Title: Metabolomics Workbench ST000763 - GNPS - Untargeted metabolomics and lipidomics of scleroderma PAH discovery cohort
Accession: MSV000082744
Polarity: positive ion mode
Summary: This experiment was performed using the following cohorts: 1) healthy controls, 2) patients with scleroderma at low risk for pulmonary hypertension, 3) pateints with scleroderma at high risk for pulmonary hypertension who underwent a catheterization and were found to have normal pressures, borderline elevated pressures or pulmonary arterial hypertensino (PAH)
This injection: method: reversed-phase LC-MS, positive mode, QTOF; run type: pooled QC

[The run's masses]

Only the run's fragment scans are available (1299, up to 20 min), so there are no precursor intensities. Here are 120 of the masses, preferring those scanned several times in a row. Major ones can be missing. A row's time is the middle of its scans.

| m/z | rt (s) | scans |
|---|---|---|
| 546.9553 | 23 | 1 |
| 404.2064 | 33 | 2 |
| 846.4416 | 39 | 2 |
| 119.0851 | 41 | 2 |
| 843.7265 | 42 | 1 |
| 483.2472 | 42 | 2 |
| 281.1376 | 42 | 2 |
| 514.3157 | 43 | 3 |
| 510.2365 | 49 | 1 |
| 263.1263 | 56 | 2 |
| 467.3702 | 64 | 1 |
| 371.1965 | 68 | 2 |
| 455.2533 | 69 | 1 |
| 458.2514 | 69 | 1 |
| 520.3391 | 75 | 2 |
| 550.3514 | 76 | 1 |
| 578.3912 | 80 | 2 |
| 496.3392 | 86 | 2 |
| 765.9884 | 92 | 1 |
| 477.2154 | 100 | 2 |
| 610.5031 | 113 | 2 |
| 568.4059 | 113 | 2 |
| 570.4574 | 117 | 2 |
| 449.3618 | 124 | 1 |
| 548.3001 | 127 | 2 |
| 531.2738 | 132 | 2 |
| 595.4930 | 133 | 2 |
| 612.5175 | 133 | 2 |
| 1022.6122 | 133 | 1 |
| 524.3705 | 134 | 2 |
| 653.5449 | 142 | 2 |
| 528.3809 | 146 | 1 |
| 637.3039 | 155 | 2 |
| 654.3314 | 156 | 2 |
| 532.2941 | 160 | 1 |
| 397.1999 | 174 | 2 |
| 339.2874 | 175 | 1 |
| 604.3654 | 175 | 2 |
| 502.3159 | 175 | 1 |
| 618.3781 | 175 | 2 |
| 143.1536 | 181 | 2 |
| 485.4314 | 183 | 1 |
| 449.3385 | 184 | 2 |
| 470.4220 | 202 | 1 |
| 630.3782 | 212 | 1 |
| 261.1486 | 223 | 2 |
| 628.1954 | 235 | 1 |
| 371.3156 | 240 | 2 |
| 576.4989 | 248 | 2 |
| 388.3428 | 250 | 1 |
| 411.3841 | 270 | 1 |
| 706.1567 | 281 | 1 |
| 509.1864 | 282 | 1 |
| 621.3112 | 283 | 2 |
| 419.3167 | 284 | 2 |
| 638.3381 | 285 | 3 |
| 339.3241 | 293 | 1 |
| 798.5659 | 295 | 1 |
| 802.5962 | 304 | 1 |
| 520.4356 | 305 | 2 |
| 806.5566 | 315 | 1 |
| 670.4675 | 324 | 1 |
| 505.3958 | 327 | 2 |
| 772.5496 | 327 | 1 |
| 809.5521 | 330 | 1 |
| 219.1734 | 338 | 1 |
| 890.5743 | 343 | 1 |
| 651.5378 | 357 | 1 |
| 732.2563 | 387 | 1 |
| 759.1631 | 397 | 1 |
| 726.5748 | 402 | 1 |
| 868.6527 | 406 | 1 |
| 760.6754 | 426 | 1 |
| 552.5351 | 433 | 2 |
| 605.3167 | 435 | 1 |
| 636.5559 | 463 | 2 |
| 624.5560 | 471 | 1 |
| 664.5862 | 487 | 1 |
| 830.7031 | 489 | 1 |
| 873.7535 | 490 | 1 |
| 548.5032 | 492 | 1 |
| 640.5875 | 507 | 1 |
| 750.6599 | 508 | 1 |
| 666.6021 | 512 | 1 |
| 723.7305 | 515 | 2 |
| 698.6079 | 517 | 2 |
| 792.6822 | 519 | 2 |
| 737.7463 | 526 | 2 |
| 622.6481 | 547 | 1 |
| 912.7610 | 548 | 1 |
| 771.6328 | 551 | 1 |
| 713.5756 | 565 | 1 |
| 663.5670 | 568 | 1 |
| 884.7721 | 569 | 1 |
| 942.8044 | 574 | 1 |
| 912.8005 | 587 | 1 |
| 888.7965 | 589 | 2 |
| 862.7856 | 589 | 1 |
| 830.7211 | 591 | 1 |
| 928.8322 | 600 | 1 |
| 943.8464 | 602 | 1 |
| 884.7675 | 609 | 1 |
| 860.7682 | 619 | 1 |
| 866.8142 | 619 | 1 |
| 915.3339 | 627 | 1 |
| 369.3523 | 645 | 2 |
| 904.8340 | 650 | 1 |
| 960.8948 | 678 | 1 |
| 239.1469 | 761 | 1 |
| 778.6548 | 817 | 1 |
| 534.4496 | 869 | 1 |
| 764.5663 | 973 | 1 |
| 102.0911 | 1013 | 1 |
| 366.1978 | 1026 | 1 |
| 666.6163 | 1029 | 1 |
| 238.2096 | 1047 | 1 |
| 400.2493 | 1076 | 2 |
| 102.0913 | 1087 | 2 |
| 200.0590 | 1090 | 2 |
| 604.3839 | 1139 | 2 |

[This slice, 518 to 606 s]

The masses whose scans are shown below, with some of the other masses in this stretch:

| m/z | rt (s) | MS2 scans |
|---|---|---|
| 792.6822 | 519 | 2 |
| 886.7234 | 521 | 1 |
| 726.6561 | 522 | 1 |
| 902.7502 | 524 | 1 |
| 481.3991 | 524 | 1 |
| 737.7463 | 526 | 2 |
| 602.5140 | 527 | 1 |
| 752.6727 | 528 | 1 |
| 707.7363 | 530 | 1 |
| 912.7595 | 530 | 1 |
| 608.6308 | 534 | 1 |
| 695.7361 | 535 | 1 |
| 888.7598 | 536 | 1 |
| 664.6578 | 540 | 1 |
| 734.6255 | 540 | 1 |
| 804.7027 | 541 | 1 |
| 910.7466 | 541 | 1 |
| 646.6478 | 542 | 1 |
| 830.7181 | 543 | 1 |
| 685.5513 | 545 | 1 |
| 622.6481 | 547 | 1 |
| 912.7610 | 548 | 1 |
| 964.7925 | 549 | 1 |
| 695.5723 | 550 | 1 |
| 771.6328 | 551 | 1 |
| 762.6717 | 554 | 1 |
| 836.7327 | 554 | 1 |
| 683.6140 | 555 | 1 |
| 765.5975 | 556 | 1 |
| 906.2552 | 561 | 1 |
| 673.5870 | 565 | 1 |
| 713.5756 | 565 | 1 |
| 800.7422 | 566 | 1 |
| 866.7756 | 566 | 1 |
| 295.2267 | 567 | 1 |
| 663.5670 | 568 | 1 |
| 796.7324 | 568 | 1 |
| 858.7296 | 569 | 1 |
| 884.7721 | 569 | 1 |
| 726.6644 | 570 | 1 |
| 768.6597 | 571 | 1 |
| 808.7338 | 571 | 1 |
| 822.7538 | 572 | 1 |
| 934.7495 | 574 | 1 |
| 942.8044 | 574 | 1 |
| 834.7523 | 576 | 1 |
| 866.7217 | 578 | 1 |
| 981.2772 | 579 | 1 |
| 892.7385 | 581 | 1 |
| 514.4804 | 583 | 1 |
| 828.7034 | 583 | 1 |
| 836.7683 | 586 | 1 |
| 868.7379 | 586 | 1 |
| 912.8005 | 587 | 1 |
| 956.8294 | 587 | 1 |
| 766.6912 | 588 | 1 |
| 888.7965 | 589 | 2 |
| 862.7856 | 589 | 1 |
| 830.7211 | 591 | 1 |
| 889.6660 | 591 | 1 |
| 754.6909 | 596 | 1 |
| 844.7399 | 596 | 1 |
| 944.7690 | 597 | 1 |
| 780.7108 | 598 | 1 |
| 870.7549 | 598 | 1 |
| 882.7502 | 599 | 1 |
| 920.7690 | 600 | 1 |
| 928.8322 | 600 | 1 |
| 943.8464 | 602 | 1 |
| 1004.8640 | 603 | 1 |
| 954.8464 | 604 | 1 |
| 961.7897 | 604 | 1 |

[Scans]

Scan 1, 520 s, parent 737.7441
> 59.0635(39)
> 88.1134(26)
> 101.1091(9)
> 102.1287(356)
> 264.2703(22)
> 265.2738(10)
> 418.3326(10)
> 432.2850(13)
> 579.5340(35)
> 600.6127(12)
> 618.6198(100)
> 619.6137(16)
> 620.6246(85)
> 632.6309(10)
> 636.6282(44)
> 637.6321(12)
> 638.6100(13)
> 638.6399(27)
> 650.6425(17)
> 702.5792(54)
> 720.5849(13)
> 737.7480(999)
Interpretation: By mass alone: 102.1287 C6H16N+, 88.1134 C5H14N+. Formula candidates: C47H97N2O3+ 0.11. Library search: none.

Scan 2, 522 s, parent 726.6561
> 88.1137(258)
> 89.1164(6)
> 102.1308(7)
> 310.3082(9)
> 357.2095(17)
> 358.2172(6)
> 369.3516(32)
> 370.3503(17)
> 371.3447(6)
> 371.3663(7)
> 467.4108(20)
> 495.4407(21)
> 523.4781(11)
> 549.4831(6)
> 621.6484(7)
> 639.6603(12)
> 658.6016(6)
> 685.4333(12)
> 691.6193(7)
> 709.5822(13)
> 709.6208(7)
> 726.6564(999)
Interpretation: Tentative composition C44H88NO6+. This scan alone may not settle the call.

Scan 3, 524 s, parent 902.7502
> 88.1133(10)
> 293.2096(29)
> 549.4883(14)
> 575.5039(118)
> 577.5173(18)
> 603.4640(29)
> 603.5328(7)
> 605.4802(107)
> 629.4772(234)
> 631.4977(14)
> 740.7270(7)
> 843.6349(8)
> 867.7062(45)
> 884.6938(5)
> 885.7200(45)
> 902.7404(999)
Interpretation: Tentative composition C55H100NO8+.
Fragment ions:
902.7404 precursor
885.7200 C55H97O8+
867.7062 C55H95O7+
631.4977 C39H67O6+
629.4772 C39H65O6+
605.4802 C37H65O6+
603.4640 C37H63O6+
577.5173 C37H69O4+
575.5039 C37H67O4+
549.4883 C35H65O4+
293.2096 C18H29O3+

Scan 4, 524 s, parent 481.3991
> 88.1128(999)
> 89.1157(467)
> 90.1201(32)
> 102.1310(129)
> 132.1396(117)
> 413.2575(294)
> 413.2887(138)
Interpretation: By mass alone: 132.1396 C7H18NO+, 88.1128 C5H14N+. Formula: undetermined. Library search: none.

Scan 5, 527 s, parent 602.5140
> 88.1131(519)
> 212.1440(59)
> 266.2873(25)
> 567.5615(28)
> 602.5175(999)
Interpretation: Tentative composition C38H68NO4+.
Fragment ions:
602.5175 precursor
212.1440 C15H18N+
88.1131 C5H14N+

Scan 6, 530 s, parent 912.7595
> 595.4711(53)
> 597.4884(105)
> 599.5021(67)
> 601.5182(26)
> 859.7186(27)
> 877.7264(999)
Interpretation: Tentative composition C57H102NO7+.
Fragment ions:
877.7264 C57H97O6+
599.5021 C39H67O4+
597.4884 C39H65O4+
595.4711 C39H63O4+

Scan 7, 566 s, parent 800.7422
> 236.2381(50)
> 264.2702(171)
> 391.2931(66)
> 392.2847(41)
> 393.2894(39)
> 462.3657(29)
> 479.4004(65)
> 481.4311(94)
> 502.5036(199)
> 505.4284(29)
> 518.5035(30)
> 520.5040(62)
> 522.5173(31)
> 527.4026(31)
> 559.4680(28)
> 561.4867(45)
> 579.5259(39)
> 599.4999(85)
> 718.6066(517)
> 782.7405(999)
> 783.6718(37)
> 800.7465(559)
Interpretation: Ion C52H98NO4+, likely [M+H]+ of C52H97NO4; structure open.
Chance of each structure for C52H97NO4 [M+H]+:
CCCCCC=CCC=CCCCCCCCC(=O)OCC(NC(=O)CCCCCCCCCCCCCCC)C(O)C=CCCCCCCCCCCCCC (in silico), p=18%
not listed, p=82%
Fragment ions:
800.7465 precursor
782.7405 C52H96NO3+
561.4867 C36H65O4+
264.2702 C18H34N+
236.2381 C16H30N+

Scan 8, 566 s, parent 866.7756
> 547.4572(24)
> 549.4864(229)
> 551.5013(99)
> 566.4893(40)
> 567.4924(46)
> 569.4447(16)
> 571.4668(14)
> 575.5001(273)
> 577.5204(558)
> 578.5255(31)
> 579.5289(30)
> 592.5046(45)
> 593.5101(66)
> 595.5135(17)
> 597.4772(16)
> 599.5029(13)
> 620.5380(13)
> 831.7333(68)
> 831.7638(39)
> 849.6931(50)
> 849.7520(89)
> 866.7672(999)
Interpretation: Mass differences fit NH3 to 849.7520. Formula: undetermined. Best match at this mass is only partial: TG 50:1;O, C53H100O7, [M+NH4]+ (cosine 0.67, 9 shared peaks). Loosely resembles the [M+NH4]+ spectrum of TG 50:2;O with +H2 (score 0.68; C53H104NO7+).

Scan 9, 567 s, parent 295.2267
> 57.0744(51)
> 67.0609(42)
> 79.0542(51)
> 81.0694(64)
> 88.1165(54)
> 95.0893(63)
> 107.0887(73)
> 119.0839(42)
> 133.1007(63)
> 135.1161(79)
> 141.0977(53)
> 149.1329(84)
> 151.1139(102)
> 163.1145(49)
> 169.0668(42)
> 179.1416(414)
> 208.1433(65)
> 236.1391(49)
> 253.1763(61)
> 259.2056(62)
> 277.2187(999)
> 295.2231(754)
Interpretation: By mass alone: 149.1329 C11H17+, 79.0542 C6H7+. Formula: undetermined. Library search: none.

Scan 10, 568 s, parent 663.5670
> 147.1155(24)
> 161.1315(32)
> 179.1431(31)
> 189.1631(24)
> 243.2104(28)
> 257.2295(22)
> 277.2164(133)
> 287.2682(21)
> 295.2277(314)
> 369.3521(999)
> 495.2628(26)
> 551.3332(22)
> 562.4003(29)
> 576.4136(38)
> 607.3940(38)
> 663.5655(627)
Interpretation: Formula candidates: C40H75N2O5+ 0.21. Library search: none.

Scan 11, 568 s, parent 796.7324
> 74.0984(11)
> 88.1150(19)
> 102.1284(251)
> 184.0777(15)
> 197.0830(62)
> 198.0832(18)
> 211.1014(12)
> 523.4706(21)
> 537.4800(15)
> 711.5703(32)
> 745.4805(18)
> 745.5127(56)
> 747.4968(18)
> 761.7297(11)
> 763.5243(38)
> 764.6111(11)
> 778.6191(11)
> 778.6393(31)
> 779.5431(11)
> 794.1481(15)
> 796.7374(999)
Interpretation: Tentative composition C49H98NO6+. This scan alone may not settle the call.
Fragment ions:
796.7374 precursor
523.4706 C33H63O4+

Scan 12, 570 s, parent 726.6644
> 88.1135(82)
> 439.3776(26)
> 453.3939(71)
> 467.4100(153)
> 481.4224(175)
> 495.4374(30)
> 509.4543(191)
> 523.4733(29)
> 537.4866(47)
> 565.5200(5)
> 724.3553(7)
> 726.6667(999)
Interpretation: Tentative composition C44H88NO6+. This scan alone may not settle the call.
Fragment ions:
726.6667 precursor
537.4866 C34H65O4+
523.4733 C33H63O4+
509.4543 C32H61O4+
481.4224 C30H57O4+
467.4100 C29H55O4+
453.3939 C28H53O4+
439.3776 C27H51O4+

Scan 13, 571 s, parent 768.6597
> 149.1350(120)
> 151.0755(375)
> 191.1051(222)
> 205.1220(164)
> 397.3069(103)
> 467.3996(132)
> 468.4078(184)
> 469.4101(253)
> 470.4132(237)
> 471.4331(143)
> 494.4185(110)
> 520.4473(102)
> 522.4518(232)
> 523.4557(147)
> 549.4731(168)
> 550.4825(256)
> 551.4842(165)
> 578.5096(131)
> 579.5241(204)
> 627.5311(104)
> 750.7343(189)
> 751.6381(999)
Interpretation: Tentative composition C53H86NO2+. This scan alone may not settle the call.

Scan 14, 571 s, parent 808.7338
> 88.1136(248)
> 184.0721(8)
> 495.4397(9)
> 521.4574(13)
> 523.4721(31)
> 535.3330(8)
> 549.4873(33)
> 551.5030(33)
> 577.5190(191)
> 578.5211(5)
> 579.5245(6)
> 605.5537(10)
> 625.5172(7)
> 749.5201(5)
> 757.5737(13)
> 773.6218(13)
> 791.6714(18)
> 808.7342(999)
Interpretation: Ion formula C50H98NO6+; adduct and structure open. Likely class: Glycerolipids.
Fragment ions:
808.7342 precursor
577.5190 C37H69O4+
551.5030 C35H67O4+
549.4873 C35H65O4+
523.4721 C33H63O4+
521.4574 C33H61O4+

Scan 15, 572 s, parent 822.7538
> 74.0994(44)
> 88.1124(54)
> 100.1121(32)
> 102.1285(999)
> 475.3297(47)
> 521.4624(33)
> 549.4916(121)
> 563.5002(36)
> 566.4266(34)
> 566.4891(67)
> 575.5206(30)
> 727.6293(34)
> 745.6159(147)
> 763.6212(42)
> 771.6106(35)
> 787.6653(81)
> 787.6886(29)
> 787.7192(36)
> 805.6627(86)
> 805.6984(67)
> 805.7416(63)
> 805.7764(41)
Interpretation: Tentative composition C51H100NO6+. This scan alone may not settle the call.
Fragment ions:
549.4916 C35H65O4+
102.1285 C6H16N+
88.1124 C5H14N+

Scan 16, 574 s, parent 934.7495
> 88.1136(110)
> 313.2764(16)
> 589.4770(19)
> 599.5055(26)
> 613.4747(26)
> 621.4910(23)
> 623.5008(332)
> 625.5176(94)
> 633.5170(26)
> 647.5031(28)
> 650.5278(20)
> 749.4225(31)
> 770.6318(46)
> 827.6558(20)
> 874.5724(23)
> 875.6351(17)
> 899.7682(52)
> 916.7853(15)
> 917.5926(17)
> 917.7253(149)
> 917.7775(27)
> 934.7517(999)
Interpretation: Ion C59H100NO7+, likely [M+NH4]+ of C59H96O7; structure open. Likely class: Glycerolipids.
Fragment ions:
934.7517 precursor
917.7253 C59H97O7+
770.6318 C48H84NO6+
647.5031 C43H67O4+
625.5176 C41H69O4+
623.5008 C41H67O4+
621.4910 C41H65O4+
599.5055 C39H67O4+

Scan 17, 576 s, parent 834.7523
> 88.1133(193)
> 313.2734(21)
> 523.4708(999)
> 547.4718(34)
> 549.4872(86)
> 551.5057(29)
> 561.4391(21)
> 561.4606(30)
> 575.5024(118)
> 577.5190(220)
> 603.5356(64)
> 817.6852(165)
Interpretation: Tentative composition C52H100NO6+.
Fragment ions:
603.5356 C39H71O4+
577.5190 C37H69O4+
575.5024 C37H67O4+
549.4872 C35H65O4+
523.4708 C33H63O4+

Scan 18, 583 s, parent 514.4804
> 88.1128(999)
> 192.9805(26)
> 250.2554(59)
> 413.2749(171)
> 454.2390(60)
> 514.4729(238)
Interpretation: By mass alone: 88.1128 C5H14N+. Formula candidates: C31H64NO4+ 0.49. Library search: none.

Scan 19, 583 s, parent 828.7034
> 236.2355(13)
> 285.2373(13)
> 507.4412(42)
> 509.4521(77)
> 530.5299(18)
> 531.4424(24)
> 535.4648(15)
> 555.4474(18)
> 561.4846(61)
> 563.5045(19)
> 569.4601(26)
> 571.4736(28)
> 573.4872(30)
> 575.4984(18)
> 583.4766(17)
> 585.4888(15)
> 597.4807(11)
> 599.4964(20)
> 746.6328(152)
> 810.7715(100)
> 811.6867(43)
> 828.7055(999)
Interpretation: Tentative composition C52H94NO6+.
Fragment ions:
828.7055 precursor
811.6867 C52H91O6+
746.6328 C46H84NO6+
599.4964 C38H65NO4+•
585.4888 C38H65O4+
583.4766 C38H63O4+
573.4872 C37H65O4+
571.4736 C37H63O4+
569.4601 C37H61O4+
563.5045 C36H67O4+
561.4846 C36H65O4+
535.4648 C33H61NO4+•
531.4424 C34H59O4+
530.5299 C36H68NO+
507.4412 C32H59O4+

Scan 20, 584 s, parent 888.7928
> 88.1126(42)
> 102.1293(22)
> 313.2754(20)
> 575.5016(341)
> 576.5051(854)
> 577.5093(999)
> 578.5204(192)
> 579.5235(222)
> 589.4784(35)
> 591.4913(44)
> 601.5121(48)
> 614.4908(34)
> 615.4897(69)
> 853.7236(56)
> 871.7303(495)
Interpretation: Ion formula C56H104NO6+; adduct and structure open. Likely class: Glycerolipids. What was isolated is the M+2 isotope of that ion.

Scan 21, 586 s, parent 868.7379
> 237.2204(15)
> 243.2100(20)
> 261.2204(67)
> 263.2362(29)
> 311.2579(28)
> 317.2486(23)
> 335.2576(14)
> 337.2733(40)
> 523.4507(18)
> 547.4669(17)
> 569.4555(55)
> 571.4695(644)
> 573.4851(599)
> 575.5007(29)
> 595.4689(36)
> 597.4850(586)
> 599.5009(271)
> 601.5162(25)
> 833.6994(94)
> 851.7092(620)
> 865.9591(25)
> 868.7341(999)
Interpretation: triacylglycerol; TG 52:6; C55H94O6; [M+NH4]+. Only the total of carbons and double bonds is known.
Fragment ions:
868.7341 precursor
851.7092 C55H95O6+
833.6994 C55H93O5+
599.5009 C39H67O4+
597.4850 C39H65O4+
595.4689 C39H63O4+
575.5007 C37H67O4+
573.4851 C37H65O4+
571.4695 C37H63O4+
569.4555 C37H61O4+
337.2733 C21H37O3+
311.2579 C19H35O3+
263.2362 C18H31O+
261.2204 C18H29O+

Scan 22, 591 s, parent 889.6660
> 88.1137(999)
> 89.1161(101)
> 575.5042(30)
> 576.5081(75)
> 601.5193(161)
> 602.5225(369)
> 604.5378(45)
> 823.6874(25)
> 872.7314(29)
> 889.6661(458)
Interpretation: Elutes with scan 21, and the two masses fit one molecule, C55H94O6, as [M+NH4]+ there and [M+K]+ here. So this ion is probably C55H94KO6+.

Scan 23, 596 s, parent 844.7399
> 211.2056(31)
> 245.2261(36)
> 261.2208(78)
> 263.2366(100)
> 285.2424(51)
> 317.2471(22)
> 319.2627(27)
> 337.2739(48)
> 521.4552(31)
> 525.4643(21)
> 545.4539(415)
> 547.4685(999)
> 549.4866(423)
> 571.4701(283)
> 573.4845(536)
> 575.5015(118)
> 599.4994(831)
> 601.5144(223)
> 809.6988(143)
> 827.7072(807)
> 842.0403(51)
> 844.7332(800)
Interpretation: Ion formula C53H98NO6+; adduct and structure open.

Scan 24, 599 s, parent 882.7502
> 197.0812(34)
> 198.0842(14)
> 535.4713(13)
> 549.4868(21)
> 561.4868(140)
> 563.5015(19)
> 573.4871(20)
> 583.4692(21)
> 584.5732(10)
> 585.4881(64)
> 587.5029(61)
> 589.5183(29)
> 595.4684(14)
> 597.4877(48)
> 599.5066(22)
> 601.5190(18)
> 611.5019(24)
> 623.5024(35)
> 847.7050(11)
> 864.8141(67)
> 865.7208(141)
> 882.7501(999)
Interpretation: Ion formula C56H100NO6+; adduct and structure open. Likely class: Glycerolipids.
Fragment ions:
882.7501 precursor
623.5024 C41H67O4+
611.5019 C40H67O4+
601.5190 C39H69O4+
599.5066 C39H67O4+
597.4877 C39H65O4+
589.5183 C38H69O4+
587.5029 C38H67O4+
585.4881 C38H65O4+
583.4692 C38H63O4+
573.4871 C37H65O4+
563.5015 C36H67O4+
561.4868 C36H65O4+
549.4868 C35H65O4+
535.4713 C34H63O4+
197.0812 C10H13O4+

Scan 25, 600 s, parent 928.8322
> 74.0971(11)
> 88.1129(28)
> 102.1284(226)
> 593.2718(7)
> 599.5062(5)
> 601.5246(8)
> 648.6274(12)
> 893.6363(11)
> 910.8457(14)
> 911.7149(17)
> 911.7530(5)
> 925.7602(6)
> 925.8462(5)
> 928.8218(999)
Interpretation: Tentative composition C59H110NO6+. Likely class: Glycerolipids. This scan alone may not settle the call.
Fragment ions:
648.6274 C42H82NO3+

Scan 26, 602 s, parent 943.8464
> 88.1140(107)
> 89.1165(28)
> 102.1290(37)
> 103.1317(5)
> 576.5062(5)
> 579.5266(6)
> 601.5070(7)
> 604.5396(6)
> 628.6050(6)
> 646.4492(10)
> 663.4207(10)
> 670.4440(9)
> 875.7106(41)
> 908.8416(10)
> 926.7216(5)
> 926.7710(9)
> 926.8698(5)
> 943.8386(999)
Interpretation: Tentative composition C59H111N2O6+. Another ion of the same compound would help confirm this.

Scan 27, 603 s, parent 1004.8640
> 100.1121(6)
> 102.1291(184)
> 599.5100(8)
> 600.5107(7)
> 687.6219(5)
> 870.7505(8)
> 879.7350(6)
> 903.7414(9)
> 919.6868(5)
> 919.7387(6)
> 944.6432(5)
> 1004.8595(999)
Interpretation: Tentative composition C65H114NO6+. This scan alone may not settle the call.
Fragment ions:
1004.8595 precursor
903.7414 C59H99O6+
870.7505 C55H100NO6+

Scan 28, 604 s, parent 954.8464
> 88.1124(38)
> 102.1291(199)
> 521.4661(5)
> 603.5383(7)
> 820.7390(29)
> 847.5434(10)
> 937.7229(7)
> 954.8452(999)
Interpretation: Tentative composition C61H112NO6+. Likely class: Glycerolipids.
Fragment ions:
954.8452 precursor
820.7390 C51H98NO6+

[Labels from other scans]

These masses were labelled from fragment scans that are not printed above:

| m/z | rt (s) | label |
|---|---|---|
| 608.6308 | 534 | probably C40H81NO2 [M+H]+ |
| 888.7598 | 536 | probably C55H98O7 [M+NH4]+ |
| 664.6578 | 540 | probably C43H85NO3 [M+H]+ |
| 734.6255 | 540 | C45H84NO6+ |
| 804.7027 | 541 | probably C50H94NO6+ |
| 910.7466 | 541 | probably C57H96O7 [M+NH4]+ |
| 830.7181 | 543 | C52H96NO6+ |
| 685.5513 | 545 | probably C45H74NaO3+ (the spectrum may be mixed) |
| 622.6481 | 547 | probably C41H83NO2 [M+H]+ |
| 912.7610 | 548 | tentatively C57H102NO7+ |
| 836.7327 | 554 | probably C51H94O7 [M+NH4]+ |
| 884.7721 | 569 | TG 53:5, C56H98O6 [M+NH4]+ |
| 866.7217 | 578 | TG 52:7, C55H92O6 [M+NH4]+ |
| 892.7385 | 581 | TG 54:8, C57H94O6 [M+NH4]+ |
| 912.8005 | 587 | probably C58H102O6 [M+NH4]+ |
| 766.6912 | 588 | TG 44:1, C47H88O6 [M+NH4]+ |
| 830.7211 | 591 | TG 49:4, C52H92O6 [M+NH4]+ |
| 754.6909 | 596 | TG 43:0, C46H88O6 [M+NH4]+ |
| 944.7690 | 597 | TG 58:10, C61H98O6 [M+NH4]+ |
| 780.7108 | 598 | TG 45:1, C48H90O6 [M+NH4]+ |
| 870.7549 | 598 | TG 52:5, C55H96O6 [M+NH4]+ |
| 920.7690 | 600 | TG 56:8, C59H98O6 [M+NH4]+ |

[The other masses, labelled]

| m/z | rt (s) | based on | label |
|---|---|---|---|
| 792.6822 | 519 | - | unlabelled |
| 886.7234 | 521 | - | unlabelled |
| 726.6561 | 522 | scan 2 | tentatively C44H88NO6+ |
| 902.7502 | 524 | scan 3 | tentatively C55H100NO8+ |
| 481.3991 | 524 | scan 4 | unlabelled |
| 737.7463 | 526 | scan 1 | unlabelled |
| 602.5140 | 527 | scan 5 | tentatively C38H68NO4+ |
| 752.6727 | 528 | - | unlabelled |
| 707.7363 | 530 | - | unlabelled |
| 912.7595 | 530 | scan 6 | tentatively C57H102NO7+ |
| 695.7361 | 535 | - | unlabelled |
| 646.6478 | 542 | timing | probably [M+H-H2O]+ of the molecule that gives 664.6578 (C43H85NO3) |
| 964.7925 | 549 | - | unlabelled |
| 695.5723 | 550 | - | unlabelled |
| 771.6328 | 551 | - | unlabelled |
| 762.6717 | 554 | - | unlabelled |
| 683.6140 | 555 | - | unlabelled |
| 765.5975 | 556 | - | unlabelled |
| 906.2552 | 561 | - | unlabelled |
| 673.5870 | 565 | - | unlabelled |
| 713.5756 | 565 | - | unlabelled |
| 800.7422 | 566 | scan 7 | probably C52H97NO4 [M+H]+ |
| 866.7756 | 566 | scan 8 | unlabelled |
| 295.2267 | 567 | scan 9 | unlabelled |
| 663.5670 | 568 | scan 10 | unlabelled |
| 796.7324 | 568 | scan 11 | tentatively C49H98NO6+ |
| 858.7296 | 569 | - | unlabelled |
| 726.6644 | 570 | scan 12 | tentatively C44H88NO6+ |
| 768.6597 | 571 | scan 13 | tentatively C53H86NO2+ |
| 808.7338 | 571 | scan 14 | C50H98NO6+ |
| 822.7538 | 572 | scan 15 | tentatively C51H100NO6+ |
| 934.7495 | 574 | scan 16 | probably C59H96O7 [M+NH4]+ |
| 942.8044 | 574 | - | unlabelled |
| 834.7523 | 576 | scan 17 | tentatively C52H100NO6+ |
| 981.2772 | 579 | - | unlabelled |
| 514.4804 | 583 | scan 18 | unlabelled |
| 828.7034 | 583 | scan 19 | tentatively C52H94NO6+ |
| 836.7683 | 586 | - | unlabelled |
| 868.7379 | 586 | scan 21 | TG 52:6, C55H94O6 [M+NH4]+ |
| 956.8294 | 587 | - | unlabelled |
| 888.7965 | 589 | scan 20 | perhaps an isotope peak of C56H104NO6+ |
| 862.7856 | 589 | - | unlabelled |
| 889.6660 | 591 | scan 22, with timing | probably [M+K]+ of the molecule that gives 868.7379 (TG 52:6) |
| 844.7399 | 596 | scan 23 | probably C53H98NO6+ |
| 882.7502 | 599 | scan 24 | C56H100NO6+ |
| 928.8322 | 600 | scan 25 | tentatively C59H110NO6+ |
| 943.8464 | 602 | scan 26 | tentatively C59H111N2O6+ |
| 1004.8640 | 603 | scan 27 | tentatively C65H114NO6+ |
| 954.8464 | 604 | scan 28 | tentatively C61H112NO6+ |
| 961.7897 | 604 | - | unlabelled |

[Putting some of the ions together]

- At 540 s, 2 masses probably come from one molecule, C43H85NO3: 664.6578 [M+H]+ and 646.6478 [M+H-H2O]+.
- At 586 s, 2 masses probably come from one molecule, TG 52:6 (C55H94O6): 868.7379 [M+NH4]+ and 889.6660 [M+K]+.